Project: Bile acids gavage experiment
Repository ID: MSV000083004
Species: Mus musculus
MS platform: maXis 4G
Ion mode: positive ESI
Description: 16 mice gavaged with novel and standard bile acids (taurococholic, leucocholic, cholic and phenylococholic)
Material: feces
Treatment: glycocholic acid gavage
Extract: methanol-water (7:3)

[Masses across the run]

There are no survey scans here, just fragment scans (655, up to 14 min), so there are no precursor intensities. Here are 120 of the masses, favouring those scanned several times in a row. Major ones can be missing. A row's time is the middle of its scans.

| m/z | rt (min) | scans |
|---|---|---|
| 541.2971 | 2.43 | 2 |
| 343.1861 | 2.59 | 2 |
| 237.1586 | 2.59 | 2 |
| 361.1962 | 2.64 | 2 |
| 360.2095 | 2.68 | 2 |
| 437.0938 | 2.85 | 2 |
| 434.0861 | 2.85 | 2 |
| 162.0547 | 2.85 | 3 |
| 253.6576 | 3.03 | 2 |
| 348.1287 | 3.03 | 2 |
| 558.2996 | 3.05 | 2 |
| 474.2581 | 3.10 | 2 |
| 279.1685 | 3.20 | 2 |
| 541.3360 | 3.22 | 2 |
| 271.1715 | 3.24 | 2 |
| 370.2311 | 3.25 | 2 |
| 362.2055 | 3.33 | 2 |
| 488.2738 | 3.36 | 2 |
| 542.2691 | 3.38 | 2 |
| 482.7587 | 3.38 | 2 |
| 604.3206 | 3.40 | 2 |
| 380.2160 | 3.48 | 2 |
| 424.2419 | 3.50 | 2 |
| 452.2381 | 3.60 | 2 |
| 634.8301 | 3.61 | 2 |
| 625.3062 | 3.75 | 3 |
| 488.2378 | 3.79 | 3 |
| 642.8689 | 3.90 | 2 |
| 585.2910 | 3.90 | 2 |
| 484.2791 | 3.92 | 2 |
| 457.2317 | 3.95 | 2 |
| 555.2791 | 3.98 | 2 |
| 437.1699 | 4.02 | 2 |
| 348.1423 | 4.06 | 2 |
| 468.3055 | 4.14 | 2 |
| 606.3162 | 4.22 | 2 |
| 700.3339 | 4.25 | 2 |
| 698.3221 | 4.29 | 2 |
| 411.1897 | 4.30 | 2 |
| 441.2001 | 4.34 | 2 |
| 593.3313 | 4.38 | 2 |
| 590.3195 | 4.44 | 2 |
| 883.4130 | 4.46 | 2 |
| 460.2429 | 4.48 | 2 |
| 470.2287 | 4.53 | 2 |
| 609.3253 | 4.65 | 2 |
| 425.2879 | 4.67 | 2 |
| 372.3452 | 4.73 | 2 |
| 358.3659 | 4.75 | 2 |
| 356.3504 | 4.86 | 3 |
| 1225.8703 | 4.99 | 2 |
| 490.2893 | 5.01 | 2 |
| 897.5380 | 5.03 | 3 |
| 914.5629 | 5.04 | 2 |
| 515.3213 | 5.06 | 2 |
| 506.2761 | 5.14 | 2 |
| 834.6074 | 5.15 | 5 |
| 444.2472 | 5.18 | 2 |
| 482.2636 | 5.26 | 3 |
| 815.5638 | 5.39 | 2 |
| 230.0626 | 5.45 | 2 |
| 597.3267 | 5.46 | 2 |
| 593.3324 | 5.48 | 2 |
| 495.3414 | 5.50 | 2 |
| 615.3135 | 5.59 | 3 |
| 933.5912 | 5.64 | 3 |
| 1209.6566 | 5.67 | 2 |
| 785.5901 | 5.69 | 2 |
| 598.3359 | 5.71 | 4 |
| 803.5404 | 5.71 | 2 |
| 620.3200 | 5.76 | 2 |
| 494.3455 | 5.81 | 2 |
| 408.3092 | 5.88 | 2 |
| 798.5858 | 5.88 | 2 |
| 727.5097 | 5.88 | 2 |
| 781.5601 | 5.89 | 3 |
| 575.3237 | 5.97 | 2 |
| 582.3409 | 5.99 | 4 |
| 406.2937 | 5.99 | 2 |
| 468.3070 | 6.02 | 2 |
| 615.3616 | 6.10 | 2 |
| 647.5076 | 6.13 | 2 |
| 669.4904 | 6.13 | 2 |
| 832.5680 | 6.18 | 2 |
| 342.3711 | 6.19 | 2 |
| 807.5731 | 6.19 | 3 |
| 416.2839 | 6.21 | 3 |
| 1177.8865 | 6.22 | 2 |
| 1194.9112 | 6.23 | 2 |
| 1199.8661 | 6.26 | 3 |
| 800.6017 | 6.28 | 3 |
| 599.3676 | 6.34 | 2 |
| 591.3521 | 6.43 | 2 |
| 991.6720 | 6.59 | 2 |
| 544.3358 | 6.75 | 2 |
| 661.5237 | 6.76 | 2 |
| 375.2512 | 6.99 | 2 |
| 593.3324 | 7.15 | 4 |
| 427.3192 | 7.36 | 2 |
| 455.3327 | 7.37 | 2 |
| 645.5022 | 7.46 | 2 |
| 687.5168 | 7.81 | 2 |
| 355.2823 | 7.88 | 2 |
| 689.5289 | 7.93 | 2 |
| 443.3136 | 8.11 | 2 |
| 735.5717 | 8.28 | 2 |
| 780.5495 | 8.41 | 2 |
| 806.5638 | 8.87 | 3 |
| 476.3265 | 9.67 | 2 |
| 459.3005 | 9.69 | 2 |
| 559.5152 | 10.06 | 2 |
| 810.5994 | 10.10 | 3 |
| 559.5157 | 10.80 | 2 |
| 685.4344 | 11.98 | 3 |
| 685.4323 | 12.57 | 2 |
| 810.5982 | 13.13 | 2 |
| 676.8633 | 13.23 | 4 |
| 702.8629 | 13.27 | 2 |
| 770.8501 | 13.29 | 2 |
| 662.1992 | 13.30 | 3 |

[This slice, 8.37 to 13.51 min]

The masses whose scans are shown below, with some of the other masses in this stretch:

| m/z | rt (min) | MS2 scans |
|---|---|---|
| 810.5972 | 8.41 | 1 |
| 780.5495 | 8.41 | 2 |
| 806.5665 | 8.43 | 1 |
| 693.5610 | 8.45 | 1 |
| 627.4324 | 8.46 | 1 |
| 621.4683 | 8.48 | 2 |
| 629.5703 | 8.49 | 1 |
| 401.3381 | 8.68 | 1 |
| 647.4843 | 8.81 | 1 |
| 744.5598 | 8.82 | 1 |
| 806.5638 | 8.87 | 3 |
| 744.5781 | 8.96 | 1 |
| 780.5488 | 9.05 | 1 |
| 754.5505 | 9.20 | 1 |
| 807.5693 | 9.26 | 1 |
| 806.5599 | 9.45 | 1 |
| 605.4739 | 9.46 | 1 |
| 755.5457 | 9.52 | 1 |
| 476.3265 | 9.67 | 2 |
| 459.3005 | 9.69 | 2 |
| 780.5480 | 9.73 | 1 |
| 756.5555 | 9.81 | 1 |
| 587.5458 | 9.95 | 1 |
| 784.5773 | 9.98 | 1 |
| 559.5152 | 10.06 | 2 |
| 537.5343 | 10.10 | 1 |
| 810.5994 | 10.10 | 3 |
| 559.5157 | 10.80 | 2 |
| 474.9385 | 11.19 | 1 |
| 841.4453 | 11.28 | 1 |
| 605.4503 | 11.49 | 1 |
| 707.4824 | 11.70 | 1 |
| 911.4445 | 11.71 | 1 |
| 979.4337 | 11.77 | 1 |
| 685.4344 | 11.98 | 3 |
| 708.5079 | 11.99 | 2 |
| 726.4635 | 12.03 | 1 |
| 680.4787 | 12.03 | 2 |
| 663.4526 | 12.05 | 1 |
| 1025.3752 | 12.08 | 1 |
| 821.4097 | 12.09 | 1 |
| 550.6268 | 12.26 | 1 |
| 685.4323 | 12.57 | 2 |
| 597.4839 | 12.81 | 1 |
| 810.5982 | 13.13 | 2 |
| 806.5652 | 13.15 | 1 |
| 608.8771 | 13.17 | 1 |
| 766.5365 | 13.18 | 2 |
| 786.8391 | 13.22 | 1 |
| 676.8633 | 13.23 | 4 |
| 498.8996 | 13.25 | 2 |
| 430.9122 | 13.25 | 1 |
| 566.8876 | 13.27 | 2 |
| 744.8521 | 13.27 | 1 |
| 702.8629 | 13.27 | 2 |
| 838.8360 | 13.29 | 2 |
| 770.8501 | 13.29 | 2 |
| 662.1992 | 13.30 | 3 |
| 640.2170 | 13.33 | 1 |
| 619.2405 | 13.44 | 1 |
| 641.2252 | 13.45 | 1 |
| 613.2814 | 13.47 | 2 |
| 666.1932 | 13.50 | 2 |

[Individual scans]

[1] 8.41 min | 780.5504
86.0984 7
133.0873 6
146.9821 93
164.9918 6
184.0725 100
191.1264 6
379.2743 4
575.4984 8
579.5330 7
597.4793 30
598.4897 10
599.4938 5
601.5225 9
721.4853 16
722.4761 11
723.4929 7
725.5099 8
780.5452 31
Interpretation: Composition C42H80NNaO8P+; not identified further. Class: Glycerophospholipids.
Peak formulas, by exact mass: 780.5452: C42H80NNaO8P+ (precursor); 723.4929: C39H73NaO8P+ (C3H7N lost); 722.4761: C38H70NNaO8P+ (C4H10 lost); 601.5225: C39H69O4+; 164.9918: C2H7NaO5P+; 146.9821: C2H5NaO4P+

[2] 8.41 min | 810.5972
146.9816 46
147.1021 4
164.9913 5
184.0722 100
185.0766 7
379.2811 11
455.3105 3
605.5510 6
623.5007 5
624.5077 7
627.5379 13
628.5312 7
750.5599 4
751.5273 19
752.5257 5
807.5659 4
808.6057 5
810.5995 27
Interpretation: Composition C44H86NNaO8P+; not identified further. Class: Glycerophospholipids.
Peak formulas, by exact mass: 810.5995: C44H86NNaO8P+ (precursor); 752.5257: C40H76NNaO8P+ (C4H10 lost); 751.5273: C41H77NaO8P+ (C3H9N lost); 628.5312: C38H71NNaO4+ (C6H15O4P lost); 624.5077: C35H72NNaO4P+ (C9H14O4 lost); 379.2811: C21H40NaO4+; 146.9816: C2H5NaO4P+

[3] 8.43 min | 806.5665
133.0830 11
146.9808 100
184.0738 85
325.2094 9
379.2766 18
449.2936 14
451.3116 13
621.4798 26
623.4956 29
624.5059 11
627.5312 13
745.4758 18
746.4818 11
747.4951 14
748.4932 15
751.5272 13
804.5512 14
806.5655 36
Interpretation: Tentative composition C46H81NO8P+. Class: Glycerophospholipids.
Peak formulas, by exact mass: 806.5655: C46H81NO8P+ (precursor); 751.5272: C43H76O8P+ (C3H5N lost); 748.4932: C42H71NO8P+ (C4H10 lost); 747.4951: C43H72O8P+ (C3H9N lost); 621.4798: C40H63NO4+•; 451.3116: C29H41NO3+•; 184.0738: C5H15NO4P+

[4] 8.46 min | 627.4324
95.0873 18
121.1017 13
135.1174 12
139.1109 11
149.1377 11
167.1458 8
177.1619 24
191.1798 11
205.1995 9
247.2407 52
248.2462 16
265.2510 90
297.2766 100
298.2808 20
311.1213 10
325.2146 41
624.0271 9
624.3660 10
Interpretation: By mass alone: 135.1174 C10H15+, 121.1017 C9H13+. No confident formula. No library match.

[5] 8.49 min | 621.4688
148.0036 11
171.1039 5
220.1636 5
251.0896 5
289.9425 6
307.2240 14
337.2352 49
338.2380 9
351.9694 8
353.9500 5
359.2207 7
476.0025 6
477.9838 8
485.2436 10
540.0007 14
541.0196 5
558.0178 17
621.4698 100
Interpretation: Tentative composition C35H66NaO7+.

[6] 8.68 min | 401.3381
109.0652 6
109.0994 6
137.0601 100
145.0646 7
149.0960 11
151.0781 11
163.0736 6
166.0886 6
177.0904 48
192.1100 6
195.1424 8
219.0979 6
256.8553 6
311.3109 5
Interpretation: Composition C27H45O2+; not identified further. Class: Prenol lipids.
Peak formulas, by exact mass: 177.0904: C11H13O2+; 149.0960: C10H13O+; 145.0646: C10H9O+; 137.0601: C8H9O2+; 109.0652: C7H9O+

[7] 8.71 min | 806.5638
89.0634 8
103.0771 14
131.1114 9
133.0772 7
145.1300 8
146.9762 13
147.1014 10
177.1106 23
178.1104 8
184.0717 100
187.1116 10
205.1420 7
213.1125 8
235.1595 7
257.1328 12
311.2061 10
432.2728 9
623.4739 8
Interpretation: Tentative composition C46H81NO8P+. This scan alone may not settle the call.

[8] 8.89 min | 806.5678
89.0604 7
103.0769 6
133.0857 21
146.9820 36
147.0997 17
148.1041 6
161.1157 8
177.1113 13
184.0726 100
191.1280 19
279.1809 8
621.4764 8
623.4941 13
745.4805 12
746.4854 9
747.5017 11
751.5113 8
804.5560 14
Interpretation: Likely the lipid PC 38:6 (C46H80NO8P, [M+H]+).
Peak formulas, by exact mass: 747.5017: C43H72O8P+ (C3H9N lost); 191.1280: C9H19O4+; 184.0726: C5H15NO4P+

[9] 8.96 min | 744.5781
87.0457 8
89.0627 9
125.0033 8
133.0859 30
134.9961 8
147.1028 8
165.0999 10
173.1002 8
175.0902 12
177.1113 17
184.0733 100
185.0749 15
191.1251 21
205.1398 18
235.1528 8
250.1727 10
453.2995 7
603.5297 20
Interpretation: By mass alone: 147.1028 C7H15O3+. No confident formula. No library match.

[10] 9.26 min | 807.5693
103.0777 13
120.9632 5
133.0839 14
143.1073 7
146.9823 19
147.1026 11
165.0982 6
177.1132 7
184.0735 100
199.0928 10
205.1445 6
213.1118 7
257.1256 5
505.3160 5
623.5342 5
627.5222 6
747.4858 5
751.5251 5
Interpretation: Tentatively the lipid PC 38:6 (C46H80NO8P, [M+H]+). The selected precursor is its M+1 isotope peak.

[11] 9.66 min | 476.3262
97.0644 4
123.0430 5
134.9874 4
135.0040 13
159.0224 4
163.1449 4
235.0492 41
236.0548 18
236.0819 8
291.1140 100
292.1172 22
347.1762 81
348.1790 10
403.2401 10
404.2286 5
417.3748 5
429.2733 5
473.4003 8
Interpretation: Ion C30H42N3O2+, likely [M+H]+ of C30H41N3O2; structure open. This scan alone may not settle the call.
Chance of each structure for C30H38N2O2 [M+NH4]+: Elacestrant, CCNCCc1ccc(CN(CC)c2cc(OC)ccc2C2CCc3cc(O)ccc3C2)cc1 0.13; none of these 0.87
Peak formulas, by exact mass: 403.2401: C26H31N2O2+ (C4H11N lost); 347.1762: C22H23N2O2+ (C8H19N lost); 291.1140: C18H15N2O2+ (C12H27N lost); 236.0819: C14H10N3O+; 163.1449: C7H19N2O2+; 97.0644: C6H9O+

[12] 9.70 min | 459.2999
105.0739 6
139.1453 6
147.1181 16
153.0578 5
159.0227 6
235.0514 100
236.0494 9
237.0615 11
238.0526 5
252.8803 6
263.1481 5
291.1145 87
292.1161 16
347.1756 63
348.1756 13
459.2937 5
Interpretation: Ion C28H44O3P+, likely [M+H]+ of C28H43O3P; structure open. Class: Benzene and substituted derivatives.
Chance of each structure for C28H43O3P [M+H]+: bis(2,4-ditert-butylphenyl) hydrogen phosphite, CC(C)(C)c1ccc(OP(O)Oc2ccc(C(C)(C)C)cc2C(C)(C)C)c(C(C)(C)C)c1 0.49; bis(3,5-ditert-butylphenyl) hydrogen phosphite, CC(C)(C)c1cc(OP(O)Oc2cc(C(C)(C)C)cc(C(C)(C)C)c2)cc(C(C)(C)C)c1 0.03; bis(3,4-ditert-butylphenyl) hydrogen phosphite, CC(C)(C)c1ccc(OP(O)Oc2ccc(C(C)(C)C)c(C(C)(C)C)c2)cc1C(C)(C)C 0.03; none of these 0.45
Peak formulas, by exact mass: 347.1756: C20H28O3P+ (C8H16 lost); 291.1145: C16H20O3P+ (C12H24 lost); 235.0514: C12H12O3P+; 147.1181: C11H15+

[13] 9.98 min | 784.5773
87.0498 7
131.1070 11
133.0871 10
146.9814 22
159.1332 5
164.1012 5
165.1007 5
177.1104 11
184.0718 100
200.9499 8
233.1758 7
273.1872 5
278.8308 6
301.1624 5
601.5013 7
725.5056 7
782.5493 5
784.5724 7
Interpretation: Tentative composition C44H83NO8P+. This scan alone may not settle the call.

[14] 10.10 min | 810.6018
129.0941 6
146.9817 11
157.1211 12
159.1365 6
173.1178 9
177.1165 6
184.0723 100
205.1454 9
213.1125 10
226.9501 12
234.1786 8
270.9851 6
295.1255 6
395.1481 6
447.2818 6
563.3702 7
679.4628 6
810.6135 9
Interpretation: Tentative composition C46H85NO8P+. Class: Glycerophospholipids.
Peak formulas, by exact mass: 563.3702: C29H56O8P+; 213.1125: C11H17O4+; 173.1178: C9H17O3+

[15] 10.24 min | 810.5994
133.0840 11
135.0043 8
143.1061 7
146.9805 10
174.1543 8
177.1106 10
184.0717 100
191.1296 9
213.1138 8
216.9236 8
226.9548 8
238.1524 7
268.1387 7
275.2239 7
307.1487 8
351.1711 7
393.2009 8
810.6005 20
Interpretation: Tentative composition C46H85NO8P+.

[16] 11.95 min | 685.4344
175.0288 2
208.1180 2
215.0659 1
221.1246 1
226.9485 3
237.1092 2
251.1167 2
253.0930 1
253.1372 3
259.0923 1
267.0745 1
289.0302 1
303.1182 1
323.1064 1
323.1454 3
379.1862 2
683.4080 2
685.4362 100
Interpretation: Tentative composition C42H63NaO4P+. Another ion of the same compound would help confirm this.

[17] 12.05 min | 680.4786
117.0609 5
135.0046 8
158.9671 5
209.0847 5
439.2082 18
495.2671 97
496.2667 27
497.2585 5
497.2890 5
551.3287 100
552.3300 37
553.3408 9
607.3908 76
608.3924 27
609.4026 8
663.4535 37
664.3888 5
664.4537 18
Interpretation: Likely Tris(2,4-di-tert-butylphenyl)phosphate, CC(C)(C)c1ccc(OP(=O)(Oc2ccc(C(C)(C)C)cc2C(C)(C)C)Oc2ccc(C(C)(C)C)cc2C(C)(C)C)c(C(C)(C)C)c1 (C42H63O4P, [M+NH4]+). Class: Organic phosphoric acids and derivatives.
Chance of each structure for C42H63O4P [M+NH4]+: Tris(2,4-di-tert-butylphenyl)phosphate, CC(C)(C)c1ccc(OP(=O)(Oc2ccc(C(C)(C)C)cc2C(C)(C)C)Oc2ccc(C(C)(C)C)cc2C(C)(C)C)c(C(C)(C)C)c1 0.79; none of these 0.21
Peak formulas, by exact mass: 664.4537: C41H63NO4P+ (CH4 lost); 663.4535: C42H64O4P+ (NH3 lost); 607.3908: C38H56O4P+ (C4H11N lost); 551.3287: C34H48O4P+ (C8H19N lost); 495.2671: C30H40O4P+ (C12H27N lost)

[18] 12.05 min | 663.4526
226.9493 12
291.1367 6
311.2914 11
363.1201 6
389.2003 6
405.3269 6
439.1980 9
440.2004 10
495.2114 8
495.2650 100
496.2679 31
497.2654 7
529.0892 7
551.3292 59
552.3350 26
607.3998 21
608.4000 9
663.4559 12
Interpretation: Comes out with scan 17, and together they fit one molecule, C42H63O4P, as [M+NH4]+ there and [M+H]+ here. Likely Tris(2,4-di-tert-butylphenyl)phosphate, CC(C)(C)c1ccc(OP(=O)(Oc2ccc(C(C)(C)C)cc2C(C)(C)C)Oc2ccc(C(C)(C)C)cc2C(C)(C)C)c(C(C)(C)C)c1 (C42H63O4P, [M+H]+). Class: Organic phosphoric acids and derivatives.
Chance of each structure for C42H63O4P [M+H]+: Tris(2,4-di-tert-butylphenyl)phosphate, CC(C)(C)c1ccc(OP(=O)(Oc2ccc(C(C)(C)C)cc2C(C)(C)C)Oc2ccc(C(C)(C)C)cc2C(C)(C)C)c(C(C)(C)C)c1 0.80; none of these 0.20
Peak formulas, by exact mass: 663.4559: C42H64O4P+ (precursor); 551.3292: C34H48O4P+ (C8H16 lost); 495.2650: C30H40O4P+ (C12H24 lost)

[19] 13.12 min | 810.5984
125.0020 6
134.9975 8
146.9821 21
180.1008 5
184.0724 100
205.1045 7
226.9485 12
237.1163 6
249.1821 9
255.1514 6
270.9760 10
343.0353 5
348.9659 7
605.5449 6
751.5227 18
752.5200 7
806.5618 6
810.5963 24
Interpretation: Composition C46H85NO8P+; not identified further. Class: Glycerophospholipids.
Peak formulas, by exact mass: 810.5963: C46H85NO8P+ (precursor); 752.5200: C42H75NO8P+ (C4H10 lost)

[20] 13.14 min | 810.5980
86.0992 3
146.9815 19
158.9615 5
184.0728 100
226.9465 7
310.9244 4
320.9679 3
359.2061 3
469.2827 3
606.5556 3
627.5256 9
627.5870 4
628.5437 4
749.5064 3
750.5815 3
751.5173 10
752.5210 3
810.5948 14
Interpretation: Composition C44H86NNaO8P+; not identified further. Class: Glycerophospholipids.
Peak formulas, by exact mass: 810.5948: C44H86NNaO8P+ (precursor); 627.5870: C39H80O3P+ (C5H6NNaO5 lost); 146.9815: C2H5NaO4P+

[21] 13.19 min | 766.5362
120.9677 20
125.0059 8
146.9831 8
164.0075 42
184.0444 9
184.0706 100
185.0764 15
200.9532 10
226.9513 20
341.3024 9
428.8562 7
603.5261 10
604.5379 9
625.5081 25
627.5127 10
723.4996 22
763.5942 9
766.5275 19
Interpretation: Tentative composition C43H77NO8P+.

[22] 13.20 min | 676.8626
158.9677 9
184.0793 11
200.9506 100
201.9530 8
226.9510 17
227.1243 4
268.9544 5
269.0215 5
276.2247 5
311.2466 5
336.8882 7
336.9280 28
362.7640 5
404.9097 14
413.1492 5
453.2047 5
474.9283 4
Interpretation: Reads as inorganic or metal-containing ion.

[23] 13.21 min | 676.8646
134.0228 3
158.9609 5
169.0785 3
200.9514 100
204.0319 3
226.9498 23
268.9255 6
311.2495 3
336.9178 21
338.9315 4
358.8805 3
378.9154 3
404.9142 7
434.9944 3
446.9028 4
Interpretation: Reads as inorganic or metal-containing ion.

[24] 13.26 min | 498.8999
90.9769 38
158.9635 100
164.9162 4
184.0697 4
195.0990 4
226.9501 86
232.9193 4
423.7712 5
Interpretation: Reads as salt cluster ion.

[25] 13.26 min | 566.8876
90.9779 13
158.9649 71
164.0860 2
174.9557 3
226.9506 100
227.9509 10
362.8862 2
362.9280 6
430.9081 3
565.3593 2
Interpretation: Reads as salt cluster ion.

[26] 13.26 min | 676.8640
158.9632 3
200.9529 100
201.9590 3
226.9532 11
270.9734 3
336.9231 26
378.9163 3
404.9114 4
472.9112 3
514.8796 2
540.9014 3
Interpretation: Reads as inorganic or metal-containing ion.

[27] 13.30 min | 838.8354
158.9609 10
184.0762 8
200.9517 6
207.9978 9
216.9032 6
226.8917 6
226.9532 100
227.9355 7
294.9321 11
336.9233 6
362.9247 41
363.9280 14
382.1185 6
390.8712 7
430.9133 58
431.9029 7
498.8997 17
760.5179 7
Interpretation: Reads as salt cluster ion.

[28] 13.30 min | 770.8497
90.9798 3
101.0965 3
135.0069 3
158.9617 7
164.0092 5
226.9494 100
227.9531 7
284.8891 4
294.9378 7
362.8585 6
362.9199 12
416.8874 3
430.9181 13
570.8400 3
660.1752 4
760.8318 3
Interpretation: Reads as salt cluster ion. This scan alone may not settle the call.

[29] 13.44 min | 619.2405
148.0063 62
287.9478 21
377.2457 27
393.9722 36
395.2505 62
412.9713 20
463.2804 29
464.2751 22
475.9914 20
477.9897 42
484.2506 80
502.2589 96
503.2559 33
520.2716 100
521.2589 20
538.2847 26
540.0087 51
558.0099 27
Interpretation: Tentative composition C26H45NNaO10S2+. The selected precursor is its M+1 isotope peak.

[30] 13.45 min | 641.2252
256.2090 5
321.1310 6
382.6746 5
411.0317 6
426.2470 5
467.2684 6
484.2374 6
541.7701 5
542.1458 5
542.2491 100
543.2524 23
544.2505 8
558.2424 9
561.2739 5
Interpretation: Level 4: C34H35F3N2O5S | [M+H]+.
Peak formulas, by exact mass: 561.2739: C34H36F3N2O2+ (SO3 lost); 558.2424: C34H34F2NO4+ (H2FNOS lost); 411.0317: C22H10F3O3S+

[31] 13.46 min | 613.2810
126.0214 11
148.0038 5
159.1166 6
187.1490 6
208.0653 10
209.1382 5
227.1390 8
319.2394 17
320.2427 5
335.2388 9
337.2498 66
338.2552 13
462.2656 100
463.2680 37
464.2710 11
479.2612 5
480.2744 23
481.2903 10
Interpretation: [M+NH4]+ of C26H45NO10S2; a weak lead is 3-Sulfocholyltaurine, CC(CCC(=O)NCCS(=O)(=O)O)C1CCC2C3C(O)CC4CC(OS(=O)(=O)O)CCC4(C)C3CC(O)C12C or something close to it. Class: Steroids and steroid derivatives.
Chance of each structure for C26H45NO10S2 [M+NH4]+: 3-Sulfocholyltaurine, CC(CCC(=O)NCCS(=O)(=O)O)C1CCC2C3C(O)CC4CC(OS(=O)(=O)O)CCC4(C)C3CC(O)C12C 0.14; CC(CCC(=O)NCCS(=O)(=O)O)C1CCC2C3C(OS(=O)(=O)O)CC4CC(O)CCC4(C)C3CC(O)C12C 0.14; CC(CCC(=O)NCCS(=O)(=O)O)C1CCC2C3C(O)CC4CC(O)CCC4(C)C3CC(OS(=O)(=O)O)C12C (in silico) 0.03; none of these 0.69
Peak formulas, by exact mass: 481.2903: C25H41N2O7+; 337.2498: C19H33N2O3+; 319.2394: C19H31N2O2+; 227.1390: C11H19N2O3+; 209.1382: C9H21O5+; 208.0653: C7H14NO4S+; 187.1490: C14H19+; 159.1166: C12H15+

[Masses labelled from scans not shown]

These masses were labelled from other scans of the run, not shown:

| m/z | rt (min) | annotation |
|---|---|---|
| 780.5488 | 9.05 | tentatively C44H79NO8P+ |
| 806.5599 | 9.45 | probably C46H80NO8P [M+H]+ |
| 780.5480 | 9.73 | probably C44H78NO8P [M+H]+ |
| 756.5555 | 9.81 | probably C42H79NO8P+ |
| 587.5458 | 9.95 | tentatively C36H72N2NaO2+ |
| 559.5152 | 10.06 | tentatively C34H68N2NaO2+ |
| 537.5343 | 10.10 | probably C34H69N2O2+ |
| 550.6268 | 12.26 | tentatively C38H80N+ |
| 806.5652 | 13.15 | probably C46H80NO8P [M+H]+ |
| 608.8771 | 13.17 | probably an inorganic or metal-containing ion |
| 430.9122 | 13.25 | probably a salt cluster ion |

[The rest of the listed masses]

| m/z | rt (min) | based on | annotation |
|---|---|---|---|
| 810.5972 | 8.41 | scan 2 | C44H86NNaO8P+ |
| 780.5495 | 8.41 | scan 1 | C42H80NNaO8P+ |
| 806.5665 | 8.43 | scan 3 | tentatively C46H81NO8P+ |
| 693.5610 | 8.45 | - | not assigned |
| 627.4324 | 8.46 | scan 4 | not assigned |
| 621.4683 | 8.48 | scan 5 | tentatively C35H66NaO7+ |
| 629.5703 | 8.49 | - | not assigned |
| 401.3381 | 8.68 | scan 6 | C27H45O2+ |
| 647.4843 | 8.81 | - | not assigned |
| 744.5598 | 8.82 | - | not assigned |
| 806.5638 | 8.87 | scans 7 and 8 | likely PC 38:6, C46H80NO8P [M+H]+ |
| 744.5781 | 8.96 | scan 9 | not assigned |
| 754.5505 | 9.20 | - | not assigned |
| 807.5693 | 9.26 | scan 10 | perhaps an isotope peak of C46H81NO8P+ |
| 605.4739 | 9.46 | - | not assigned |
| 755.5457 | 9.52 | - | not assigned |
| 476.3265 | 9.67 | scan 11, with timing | probably C30H41N3O2 [M+H]+, though it may just be [M+NH4]+ of the molecule that gives 459.3005 (C28H43O3P) |
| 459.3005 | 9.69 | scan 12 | probably C28H43O3P [M+H]+ |
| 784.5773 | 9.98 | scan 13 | tentatively C44H83NO8P+ |
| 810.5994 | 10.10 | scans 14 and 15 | tentatively C46H85NO8P+ |
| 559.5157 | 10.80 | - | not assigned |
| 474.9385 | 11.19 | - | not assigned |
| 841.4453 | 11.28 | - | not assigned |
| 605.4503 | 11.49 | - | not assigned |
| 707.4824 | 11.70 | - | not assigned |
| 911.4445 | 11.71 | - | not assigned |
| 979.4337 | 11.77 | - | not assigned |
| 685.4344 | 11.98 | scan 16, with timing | probably [M+Na]+ of the molecule that gives 663.4526 (likely Tris(2,4-di-tert-butylphenyl)phosphate), usually a lab contaminant |
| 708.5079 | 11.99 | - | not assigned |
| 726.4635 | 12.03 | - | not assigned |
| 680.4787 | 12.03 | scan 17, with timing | probably [M+NH4]+ of the molecule that gives 663.4526 (likely Tris(2,4-di-tert-butylphenyl)phosphate), usually a lab contaminant |
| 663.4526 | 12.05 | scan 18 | likely Tris(2,4-di-tert-butylphenyl)phosphate, C42H63O4P [M+H]+, usually a lab contaminant |
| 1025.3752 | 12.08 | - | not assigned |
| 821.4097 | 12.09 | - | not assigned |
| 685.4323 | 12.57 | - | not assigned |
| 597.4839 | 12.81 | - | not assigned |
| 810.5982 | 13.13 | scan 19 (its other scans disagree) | C46H85NO8P+ |
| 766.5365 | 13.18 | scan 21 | tentatively C43H77NO8P+ |
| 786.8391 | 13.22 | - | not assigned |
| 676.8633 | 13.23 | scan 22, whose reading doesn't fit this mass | not assigned |
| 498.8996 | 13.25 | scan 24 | probably a salt cluster ion |
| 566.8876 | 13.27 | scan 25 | probably a salt cluster ion |
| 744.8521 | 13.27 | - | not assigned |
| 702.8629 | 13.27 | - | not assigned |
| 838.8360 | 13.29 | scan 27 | probably a salt cluster ion |
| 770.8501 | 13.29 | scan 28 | probably a salt cluster ion |
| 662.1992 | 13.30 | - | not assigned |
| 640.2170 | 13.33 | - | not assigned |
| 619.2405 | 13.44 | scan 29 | perhaps an isotope peak of C26H45NNaO10S2+ |
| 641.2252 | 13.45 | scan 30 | probably C34H35F3N2O5S [M+H]+ |
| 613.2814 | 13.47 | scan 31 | tentatively 3-Sulfocholyltaurine or an isomer, C26H45NO10S2 [M+NH4]+ |
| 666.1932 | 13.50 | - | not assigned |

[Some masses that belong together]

- At 12.05 min, 3 masses probably come from one molecule, likely Tris(2,4-di-tert-butylphenyl)phosphate (C42H63O4P), usually a lab contaminant: 663.4526 [M+H]+, 685.4344 [M+Na]+ and 680.4787 [M+NH4]+.